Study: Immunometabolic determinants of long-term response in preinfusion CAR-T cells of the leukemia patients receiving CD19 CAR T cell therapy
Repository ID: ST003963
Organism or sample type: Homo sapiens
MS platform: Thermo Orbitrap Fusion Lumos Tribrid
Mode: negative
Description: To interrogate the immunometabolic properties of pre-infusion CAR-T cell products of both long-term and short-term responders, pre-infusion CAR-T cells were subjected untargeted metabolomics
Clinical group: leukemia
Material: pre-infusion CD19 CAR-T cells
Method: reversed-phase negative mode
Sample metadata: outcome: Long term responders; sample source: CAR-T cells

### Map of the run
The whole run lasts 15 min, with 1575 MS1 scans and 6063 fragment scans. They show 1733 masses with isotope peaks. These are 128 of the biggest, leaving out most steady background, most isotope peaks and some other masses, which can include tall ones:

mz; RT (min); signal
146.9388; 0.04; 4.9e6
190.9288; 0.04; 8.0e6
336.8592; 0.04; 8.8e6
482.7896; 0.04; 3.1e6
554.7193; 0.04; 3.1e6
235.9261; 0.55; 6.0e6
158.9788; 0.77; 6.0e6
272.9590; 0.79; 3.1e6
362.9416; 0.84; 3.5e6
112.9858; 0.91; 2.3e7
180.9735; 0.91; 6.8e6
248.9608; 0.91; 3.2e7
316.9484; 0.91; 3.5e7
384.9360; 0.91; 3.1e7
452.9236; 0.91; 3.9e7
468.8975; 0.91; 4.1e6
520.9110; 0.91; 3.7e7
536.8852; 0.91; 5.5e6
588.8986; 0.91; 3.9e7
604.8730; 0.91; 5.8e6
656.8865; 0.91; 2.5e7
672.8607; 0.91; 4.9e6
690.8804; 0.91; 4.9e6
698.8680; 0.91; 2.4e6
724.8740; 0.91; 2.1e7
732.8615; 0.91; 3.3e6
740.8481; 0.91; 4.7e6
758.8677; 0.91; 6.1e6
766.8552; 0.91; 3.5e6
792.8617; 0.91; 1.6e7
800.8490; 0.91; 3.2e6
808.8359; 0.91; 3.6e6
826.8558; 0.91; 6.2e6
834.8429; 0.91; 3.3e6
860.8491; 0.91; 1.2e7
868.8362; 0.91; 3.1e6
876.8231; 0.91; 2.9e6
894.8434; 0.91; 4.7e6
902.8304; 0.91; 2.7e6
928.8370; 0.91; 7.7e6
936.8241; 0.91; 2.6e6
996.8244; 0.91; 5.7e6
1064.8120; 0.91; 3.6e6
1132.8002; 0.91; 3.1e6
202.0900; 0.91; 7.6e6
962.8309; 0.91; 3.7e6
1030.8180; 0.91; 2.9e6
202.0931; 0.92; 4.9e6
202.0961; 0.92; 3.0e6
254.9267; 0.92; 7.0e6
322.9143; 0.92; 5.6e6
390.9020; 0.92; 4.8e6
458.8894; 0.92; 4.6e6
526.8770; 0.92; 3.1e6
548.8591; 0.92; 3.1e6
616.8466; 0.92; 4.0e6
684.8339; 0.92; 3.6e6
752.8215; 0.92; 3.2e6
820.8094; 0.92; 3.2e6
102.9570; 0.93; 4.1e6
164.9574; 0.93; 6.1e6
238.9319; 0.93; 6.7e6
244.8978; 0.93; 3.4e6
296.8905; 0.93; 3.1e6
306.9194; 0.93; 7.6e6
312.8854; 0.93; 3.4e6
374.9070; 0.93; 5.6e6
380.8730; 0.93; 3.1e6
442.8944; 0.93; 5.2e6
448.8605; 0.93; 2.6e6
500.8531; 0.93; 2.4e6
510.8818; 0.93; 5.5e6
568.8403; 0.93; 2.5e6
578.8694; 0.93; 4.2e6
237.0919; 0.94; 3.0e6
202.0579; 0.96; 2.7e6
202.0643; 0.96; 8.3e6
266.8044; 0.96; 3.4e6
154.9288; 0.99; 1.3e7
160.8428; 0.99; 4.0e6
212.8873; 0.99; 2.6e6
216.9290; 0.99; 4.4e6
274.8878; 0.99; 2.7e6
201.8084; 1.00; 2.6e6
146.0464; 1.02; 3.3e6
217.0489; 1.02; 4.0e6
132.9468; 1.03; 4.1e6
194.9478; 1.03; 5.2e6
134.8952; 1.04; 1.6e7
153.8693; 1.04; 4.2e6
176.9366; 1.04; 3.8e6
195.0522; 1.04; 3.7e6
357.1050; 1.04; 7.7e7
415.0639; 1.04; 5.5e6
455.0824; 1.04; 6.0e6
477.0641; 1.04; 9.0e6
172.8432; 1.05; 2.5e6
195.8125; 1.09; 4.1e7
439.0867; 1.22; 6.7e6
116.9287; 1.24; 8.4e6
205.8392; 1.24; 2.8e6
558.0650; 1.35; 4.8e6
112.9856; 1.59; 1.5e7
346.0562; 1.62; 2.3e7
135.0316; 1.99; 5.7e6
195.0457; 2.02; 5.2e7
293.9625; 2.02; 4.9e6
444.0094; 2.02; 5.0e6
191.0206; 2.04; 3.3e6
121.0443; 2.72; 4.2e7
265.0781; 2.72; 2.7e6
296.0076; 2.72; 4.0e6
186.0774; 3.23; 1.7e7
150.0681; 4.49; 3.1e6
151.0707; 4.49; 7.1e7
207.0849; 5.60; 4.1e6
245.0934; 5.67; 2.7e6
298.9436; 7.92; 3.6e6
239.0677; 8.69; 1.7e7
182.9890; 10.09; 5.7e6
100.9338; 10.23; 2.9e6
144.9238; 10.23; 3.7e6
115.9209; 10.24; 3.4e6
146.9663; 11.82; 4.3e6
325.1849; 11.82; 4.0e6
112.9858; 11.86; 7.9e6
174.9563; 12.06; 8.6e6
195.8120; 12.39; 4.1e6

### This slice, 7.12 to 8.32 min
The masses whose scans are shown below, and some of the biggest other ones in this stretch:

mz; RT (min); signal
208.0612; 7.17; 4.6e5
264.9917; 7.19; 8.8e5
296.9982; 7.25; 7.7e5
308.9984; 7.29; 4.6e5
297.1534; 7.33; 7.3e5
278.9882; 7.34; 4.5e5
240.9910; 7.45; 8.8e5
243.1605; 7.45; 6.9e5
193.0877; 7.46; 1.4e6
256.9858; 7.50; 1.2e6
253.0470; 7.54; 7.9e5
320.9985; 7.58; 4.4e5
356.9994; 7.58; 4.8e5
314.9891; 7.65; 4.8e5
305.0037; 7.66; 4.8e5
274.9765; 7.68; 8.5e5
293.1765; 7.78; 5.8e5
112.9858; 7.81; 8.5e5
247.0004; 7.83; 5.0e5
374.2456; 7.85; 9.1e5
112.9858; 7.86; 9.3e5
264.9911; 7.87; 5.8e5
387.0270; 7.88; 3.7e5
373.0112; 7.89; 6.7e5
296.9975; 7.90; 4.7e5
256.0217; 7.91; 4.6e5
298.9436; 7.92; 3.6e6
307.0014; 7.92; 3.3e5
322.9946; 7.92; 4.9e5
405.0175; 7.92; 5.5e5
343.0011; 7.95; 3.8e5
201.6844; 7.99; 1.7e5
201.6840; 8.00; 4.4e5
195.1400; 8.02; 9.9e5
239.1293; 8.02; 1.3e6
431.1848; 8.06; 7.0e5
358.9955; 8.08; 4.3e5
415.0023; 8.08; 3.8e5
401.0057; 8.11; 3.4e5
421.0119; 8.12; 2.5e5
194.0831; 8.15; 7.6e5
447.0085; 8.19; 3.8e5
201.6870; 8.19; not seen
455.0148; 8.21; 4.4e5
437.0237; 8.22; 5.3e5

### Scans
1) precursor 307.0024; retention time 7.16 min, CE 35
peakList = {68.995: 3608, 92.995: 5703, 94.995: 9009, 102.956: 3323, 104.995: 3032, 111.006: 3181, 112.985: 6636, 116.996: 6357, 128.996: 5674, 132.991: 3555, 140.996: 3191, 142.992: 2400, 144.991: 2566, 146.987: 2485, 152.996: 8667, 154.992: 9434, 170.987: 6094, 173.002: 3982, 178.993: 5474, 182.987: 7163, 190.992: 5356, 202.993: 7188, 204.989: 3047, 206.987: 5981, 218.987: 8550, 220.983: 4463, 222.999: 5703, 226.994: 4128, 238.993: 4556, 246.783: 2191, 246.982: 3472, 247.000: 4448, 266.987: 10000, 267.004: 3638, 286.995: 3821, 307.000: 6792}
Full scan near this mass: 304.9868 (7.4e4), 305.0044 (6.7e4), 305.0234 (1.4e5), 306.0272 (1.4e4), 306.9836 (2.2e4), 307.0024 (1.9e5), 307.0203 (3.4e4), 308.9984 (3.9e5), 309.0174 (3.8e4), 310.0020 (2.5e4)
Possibly a dimer of the ion at 152.996. Mass differences fit HF to 286.995. Formula: undetermined. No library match.

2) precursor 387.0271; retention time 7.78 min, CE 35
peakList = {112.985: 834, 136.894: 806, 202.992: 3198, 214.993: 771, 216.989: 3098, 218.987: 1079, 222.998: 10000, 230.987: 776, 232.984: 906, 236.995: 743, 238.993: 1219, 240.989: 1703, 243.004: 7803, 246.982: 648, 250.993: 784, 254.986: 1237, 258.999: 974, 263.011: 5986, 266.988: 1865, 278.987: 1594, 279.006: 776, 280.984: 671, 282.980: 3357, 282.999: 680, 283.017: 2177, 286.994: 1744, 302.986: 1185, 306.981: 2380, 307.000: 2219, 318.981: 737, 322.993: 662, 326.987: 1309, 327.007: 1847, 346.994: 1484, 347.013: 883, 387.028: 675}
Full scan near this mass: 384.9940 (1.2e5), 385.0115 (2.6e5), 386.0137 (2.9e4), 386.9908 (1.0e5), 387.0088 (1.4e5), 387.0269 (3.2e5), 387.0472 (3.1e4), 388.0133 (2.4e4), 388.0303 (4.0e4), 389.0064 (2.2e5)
Candidate ion formulas, none certain: C15H10F3N2O5S-, score 0.22. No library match.

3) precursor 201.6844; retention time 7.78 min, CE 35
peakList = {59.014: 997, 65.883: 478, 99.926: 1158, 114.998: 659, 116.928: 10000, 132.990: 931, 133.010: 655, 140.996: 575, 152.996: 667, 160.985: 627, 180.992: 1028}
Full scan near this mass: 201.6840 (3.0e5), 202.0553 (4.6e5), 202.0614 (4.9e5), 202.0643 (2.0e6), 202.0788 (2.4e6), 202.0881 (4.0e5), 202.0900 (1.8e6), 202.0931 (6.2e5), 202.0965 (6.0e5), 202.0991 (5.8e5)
Likely inorganic or metal-containing ion. Confidence 0.80. The spectrum may be mixed.

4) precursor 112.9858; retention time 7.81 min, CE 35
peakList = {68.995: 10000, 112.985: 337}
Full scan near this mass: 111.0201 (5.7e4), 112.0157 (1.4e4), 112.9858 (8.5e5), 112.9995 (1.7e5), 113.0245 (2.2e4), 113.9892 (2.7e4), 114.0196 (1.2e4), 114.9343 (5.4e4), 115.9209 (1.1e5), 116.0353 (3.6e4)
Likely Trifluoroacetic acid, O=C(O)C(F)(F)F (C2HF3O2, [M-H]-). This scan alone may not settle the call. Confidence 0.77.
Chance of each structure for C2HF3O2 [M-H]-: Trifluoroacetic acid, O=C(O)C(F)(F)F 0.77; something else 0.23
Assigned peaks: m/z 68.995 CF3- loss of CO2; m/z 112.985 C2F3O2- precursor

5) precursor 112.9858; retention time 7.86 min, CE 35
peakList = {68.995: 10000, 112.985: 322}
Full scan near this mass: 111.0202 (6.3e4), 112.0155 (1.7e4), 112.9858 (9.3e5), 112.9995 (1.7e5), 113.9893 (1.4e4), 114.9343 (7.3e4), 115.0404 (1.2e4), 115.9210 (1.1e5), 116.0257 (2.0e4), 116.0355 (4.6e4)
Likely Trifluoroacetic acid, O=C(O)C(F)(F)F (C2HF3O2, [M-H]-). This scan alone may not settle the call. Confidence 0.77.
Chance of each structure for C2HF3O2 [M-H]-: Trifluoroacetic acid, O=C(O)C(F)(F)F 0.77; something else 0.23
Assigned peaks: m/z 68.995 CF3- loss of CO2; m/z 112.985 C2F3O2- precursor

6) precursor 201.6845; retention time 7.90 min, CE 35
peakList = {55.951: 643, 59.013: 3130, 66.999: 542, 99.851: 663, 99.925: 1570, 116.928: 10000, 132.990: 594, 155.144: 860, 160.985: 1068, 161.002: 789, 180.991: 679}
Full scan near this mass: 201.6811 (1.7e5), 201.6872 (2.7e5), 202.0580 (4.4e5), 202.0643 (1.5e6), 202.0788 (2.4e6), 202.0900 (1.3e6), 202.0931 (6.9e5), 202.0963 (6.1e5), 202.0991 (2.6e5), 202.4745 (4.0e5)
Likely inorganic or metal-containing ion. Confidence 0.80. The spectrum may be mixed.

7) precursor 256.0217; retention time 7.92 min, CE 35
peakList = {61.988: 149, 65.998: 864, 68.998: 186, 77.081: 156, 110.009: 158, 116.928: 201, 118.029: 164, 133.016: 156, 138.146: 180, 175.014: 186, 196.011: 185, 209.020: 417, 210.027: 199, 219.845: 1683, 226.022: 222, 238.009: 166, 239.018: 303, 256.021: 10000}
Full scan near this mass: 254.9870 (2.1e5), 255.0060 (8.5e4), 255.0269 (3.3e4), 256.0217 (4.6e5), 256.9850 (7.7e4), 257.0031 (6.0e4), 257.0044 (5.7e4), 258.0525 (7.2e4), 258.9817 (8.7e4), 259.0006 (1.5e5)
C8H6N3O7-; most likely C8H7N3O7 as [M-H]-. No structure assigned.

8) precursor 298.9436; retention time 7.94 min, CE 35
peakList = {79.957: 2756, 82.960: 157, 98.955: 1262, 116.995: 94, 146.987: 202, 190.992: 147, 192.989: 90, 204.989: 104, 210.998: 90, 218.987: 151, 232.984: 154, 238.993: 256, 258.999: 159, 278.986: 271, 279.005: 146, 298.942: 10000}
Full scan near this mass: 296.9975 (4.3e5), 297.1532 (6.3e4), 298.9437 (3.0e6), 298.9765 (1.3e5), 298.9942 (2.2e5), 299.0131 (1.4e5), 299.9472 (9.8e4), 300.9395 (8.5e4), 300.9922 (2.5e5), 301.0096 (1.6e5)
Likely inorganic or metal-containing ion. Confidence 0.80.

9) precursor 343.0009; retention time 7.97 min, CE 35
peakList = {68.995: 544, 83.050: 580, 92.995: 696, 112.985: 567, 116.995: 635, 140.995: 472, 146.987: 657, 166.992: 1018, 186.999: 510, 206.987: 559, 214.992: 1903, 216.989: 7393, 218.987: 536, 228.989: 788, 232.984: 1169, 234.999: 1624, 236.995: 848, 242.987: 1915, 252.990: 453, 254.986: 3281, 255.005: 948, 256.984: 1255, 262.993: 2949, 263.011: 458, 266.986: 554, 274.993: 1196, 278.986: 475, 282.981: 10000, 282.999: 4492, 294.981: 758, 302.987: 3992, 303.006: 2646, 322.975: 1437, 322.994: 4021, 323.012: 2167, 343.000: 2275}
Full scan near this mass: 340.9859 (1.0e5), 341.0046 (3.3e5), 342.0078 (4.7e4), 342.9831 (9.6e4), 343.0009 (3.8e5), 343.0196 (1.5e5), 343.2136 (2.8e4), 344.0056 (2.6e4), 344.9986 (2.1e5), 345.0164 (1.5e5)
Likely metal adduct ion. Confidence 0.70.

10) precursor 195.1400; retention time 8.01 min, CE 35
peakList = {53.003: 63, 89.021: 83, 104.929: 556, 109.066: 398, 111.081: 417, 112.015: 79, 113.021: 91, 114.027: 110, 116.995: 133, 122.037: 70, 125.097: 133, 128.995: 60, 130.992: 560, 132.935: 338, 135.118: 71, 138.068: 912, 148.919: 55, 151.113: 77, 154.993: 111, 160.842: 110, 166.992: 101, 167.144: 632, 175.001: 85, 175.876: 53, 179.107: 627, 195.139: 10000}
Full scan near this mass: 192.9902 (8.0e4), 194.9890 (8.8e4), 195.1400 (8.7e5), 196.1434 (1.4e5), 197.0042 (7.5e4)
Ion formula probably C12H19O2-. Confidence 0.90.
Assigned peaks: m/z 53.003 C3HO-; m/z 109.066 C7H9O- loss of C5H10O; m/z 111.081 C7H11O- loss of C5H8O; m/z 125.097 C8H13O- loss of C4H6O; m/z 135.118 C10H15- loss of C2H4O2; m/z 138.068 C8H10O2-•; m/z 151.113 C10H15O- loss of C2H4O; m/z 167.144 C11H19O- loss of CO; m/z 179.107 C11H15O2- loss of CH4; m/z 195.139 C12H19O2- precursor

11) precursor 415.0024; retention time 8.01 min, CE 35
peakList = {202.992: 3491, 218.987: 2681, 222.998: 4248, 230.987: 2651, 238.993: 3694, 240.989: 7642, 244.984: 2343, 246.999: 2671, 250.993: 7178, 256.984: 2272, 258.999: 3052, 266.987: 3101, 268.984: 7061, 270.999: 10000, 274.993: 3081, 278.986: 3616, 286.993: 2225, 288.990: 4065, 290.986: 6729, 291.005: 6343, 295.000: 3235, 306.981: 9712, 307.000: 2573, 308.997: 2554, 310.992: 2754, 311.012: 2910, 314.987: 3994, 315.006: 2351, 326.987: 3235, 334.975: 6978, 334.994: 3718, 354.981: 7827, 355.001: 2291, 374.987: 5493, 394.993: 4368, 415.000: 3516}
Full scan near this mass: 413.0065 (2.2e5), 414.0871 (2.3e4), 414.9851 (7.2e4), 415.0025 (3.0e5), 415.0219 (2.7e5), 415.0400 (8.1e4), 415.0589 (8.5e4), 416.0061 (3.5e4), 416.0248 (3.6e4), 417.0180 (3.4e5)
Mass differences fit HF to 394.993, C2H4O2 to 354.981. Formula: undetermined. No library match. The spectrum may be mixed.

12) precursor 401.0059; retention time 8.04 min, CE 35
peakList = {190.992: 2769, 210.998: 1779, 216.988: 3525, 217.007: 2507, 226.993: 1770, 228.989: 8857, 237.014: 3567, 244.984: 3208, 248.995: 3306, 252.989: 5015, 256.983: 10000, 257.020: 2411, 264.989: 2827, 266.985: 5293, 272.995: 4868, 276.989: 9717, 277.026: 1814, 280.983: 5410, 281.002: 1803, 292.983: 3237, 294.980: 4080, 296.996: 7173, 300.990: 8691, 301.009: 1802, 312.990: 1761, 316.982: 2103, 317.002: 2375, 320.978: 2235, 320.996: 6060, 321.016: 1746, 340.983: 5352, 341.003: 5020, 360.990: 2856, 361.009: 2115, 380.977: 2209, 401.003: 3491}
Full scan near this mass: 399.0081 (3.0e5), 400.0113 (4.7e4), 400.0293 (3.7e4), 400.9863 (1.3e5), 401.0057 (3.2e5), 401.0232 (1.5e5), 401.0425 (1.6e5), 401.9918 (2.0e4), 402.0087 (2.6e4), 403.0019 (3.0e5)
Mass differences fit C2H4O2 to 340.983. Formula: undetermined. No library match. The spectrum may be mixed.

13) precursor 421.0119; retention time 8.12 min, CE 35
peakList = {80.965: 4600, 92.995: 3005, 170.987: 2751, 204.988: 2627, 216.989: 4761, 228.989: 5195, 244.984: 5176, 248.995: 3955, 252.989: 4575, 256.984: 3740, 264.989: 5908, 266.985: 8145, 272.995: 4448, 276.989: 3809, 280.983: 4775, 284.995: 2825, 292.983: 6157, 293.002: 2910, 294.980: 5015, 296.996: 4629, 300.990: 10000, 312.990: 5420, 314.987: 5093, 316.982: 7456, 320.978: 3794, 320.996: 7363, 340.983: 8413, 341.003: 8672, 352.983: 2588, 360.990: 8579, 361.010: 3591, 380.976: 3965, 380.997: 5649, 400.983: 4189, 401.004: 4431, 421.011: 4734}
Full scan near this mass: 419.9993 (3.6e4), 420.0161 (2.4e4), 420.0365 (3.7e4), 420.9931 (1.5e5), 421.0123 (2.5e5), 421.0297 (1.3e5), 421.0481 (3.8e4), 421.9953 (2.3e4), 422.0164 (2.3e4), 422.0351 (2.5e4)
Mass differences fit HF to 401.004, C2H4O2 to 360.990. Formula: undetermined. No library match. The spectrum may be mixed.

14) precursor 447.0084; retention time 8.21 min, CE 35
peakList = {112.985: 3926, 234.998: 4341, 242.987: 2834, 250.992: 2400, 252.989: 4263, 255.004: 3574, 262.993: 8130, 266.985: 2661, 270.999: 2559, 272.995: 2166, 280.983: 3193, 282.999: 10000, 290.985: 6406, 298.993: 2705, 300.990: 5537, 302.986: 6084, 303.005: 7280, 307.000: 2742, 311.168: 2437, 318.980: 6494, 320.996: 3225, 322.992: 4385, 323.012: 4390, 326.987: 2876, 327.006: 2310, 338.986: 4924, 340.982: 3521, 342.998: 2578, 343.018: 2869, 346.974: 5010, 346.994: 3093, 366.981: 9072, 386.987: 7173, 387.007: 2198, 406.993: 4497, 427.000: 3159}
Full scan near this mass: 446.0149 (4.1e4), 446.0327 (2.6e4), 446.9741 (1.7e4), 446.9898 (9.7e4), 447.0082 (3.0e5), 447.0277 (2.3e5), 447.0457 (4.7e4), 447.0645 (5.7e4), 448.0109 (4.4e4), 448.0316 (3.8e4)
Mass differences fit HF to 427.000, C2H4O2 to 386.987. Formula: undetermined. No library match. The spectrum may be mixed.

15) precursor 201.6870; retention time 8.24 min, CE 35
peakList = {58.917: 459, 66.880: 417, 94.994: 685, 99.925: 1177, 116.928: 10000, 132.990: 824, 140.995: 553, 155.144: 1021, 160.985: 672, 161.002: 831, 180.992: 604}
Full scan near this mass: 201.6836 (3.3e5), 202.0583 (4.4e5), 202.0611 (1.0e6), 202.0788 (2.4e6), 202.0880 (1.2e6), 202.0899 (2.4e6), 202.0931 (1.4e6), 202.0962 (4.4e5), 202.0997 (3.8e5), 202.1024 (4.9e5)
Likely inorganic or metal-containing ion. Confidence 0.80.

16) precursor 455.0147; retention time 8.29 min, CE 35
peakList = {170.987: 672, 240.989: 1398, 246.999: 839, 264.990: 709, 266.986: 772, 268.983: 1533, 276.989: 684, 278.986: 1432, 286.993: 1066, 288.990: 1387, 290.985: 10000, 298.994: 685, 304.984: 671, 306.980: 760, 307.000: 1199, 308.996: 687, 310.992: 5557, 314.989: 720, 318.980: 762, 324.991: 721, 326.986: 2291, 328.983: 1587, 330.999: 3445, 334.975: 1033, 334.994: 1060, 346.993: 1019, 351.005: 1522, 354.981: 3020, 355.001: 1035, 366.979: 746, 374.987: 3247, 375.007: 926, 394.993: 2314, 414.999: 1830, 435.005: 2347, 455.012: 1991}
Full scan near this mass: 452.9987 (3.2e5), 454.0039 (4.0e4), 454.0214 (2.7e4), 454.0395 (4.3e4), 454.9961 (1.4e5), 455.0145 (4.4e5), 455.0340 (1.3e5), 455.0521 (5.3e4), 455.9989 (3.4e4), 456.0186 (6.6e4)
Mass differences fit HF to 435.005, C2H4O2 to 394.993. Formula: undetermined. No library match.

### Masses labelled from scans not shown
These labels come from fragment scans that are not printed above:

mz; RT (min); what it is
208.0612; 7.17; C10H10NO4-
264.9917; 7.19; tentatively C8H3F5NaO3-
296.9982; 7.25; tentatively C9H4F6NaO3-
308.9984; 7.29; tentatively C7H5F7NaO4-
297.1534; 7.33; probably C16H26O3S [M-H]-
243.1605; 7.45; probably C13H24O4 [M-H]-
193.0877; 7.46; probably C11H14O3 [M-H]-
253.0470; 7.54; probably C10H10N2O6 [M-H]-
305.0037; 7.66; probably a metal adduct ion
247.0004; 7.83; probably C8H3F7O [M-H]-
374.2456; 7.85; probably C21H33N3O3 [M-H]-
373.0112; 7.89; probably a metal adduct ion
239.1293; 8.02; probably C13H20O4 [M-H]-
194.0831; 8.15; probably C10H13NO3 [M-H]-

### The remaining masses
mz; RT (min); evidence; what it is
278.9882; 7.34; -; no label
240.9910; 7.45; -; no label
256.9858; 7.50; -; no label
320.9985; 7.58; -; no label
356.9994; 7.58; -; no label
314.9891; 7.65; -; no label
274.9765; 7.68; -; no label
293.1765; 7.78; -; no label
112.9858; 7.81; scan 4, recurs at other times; likely Trifluoroacetic acid, C2HF3O2 [M-H]-, usually a lab contaminant (perhaps background, or a peak's tail)
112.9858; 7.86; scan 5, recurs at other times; likely Trifluoroacetic acid, C2HF3O2 [M-H]-, usually a lab contaminant (perhaps background, or a peak's tail)
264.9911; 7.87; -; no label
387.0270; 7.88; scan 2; no label
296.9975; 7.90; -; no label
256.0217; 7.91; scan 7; probably C8H7N3O7 [M-H]-
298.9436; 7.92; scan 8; probably an inorganic or metal-containing ion
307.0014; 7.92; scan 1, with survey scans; probably an isotope peak of 305.0037
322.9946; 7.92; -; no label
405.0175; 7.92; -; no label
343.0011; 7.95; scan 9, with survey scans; probably an isotope peak of 341.0047
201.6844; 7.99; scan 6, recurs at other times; probably an inorganic or metal-containing ion (perhaps background, or a peak's tail)
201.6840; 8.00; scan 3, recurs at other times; probably an inorganic or metal-containing ion (perhaps background, or a peak's tail)
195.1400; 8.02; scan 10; tentatively C12H19O2-
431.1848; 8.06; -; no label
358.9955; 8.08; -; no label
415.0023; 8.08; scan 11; no label
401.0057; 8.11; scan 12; no label
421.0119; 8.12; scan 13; no label
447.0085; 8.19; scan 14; no label
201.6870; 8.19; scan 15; probably an inorganic or metal-containing ion (not in the survey scan, so doubtful)
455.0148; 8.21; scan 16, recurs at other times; no label (perhaps background, or a peak's tail)
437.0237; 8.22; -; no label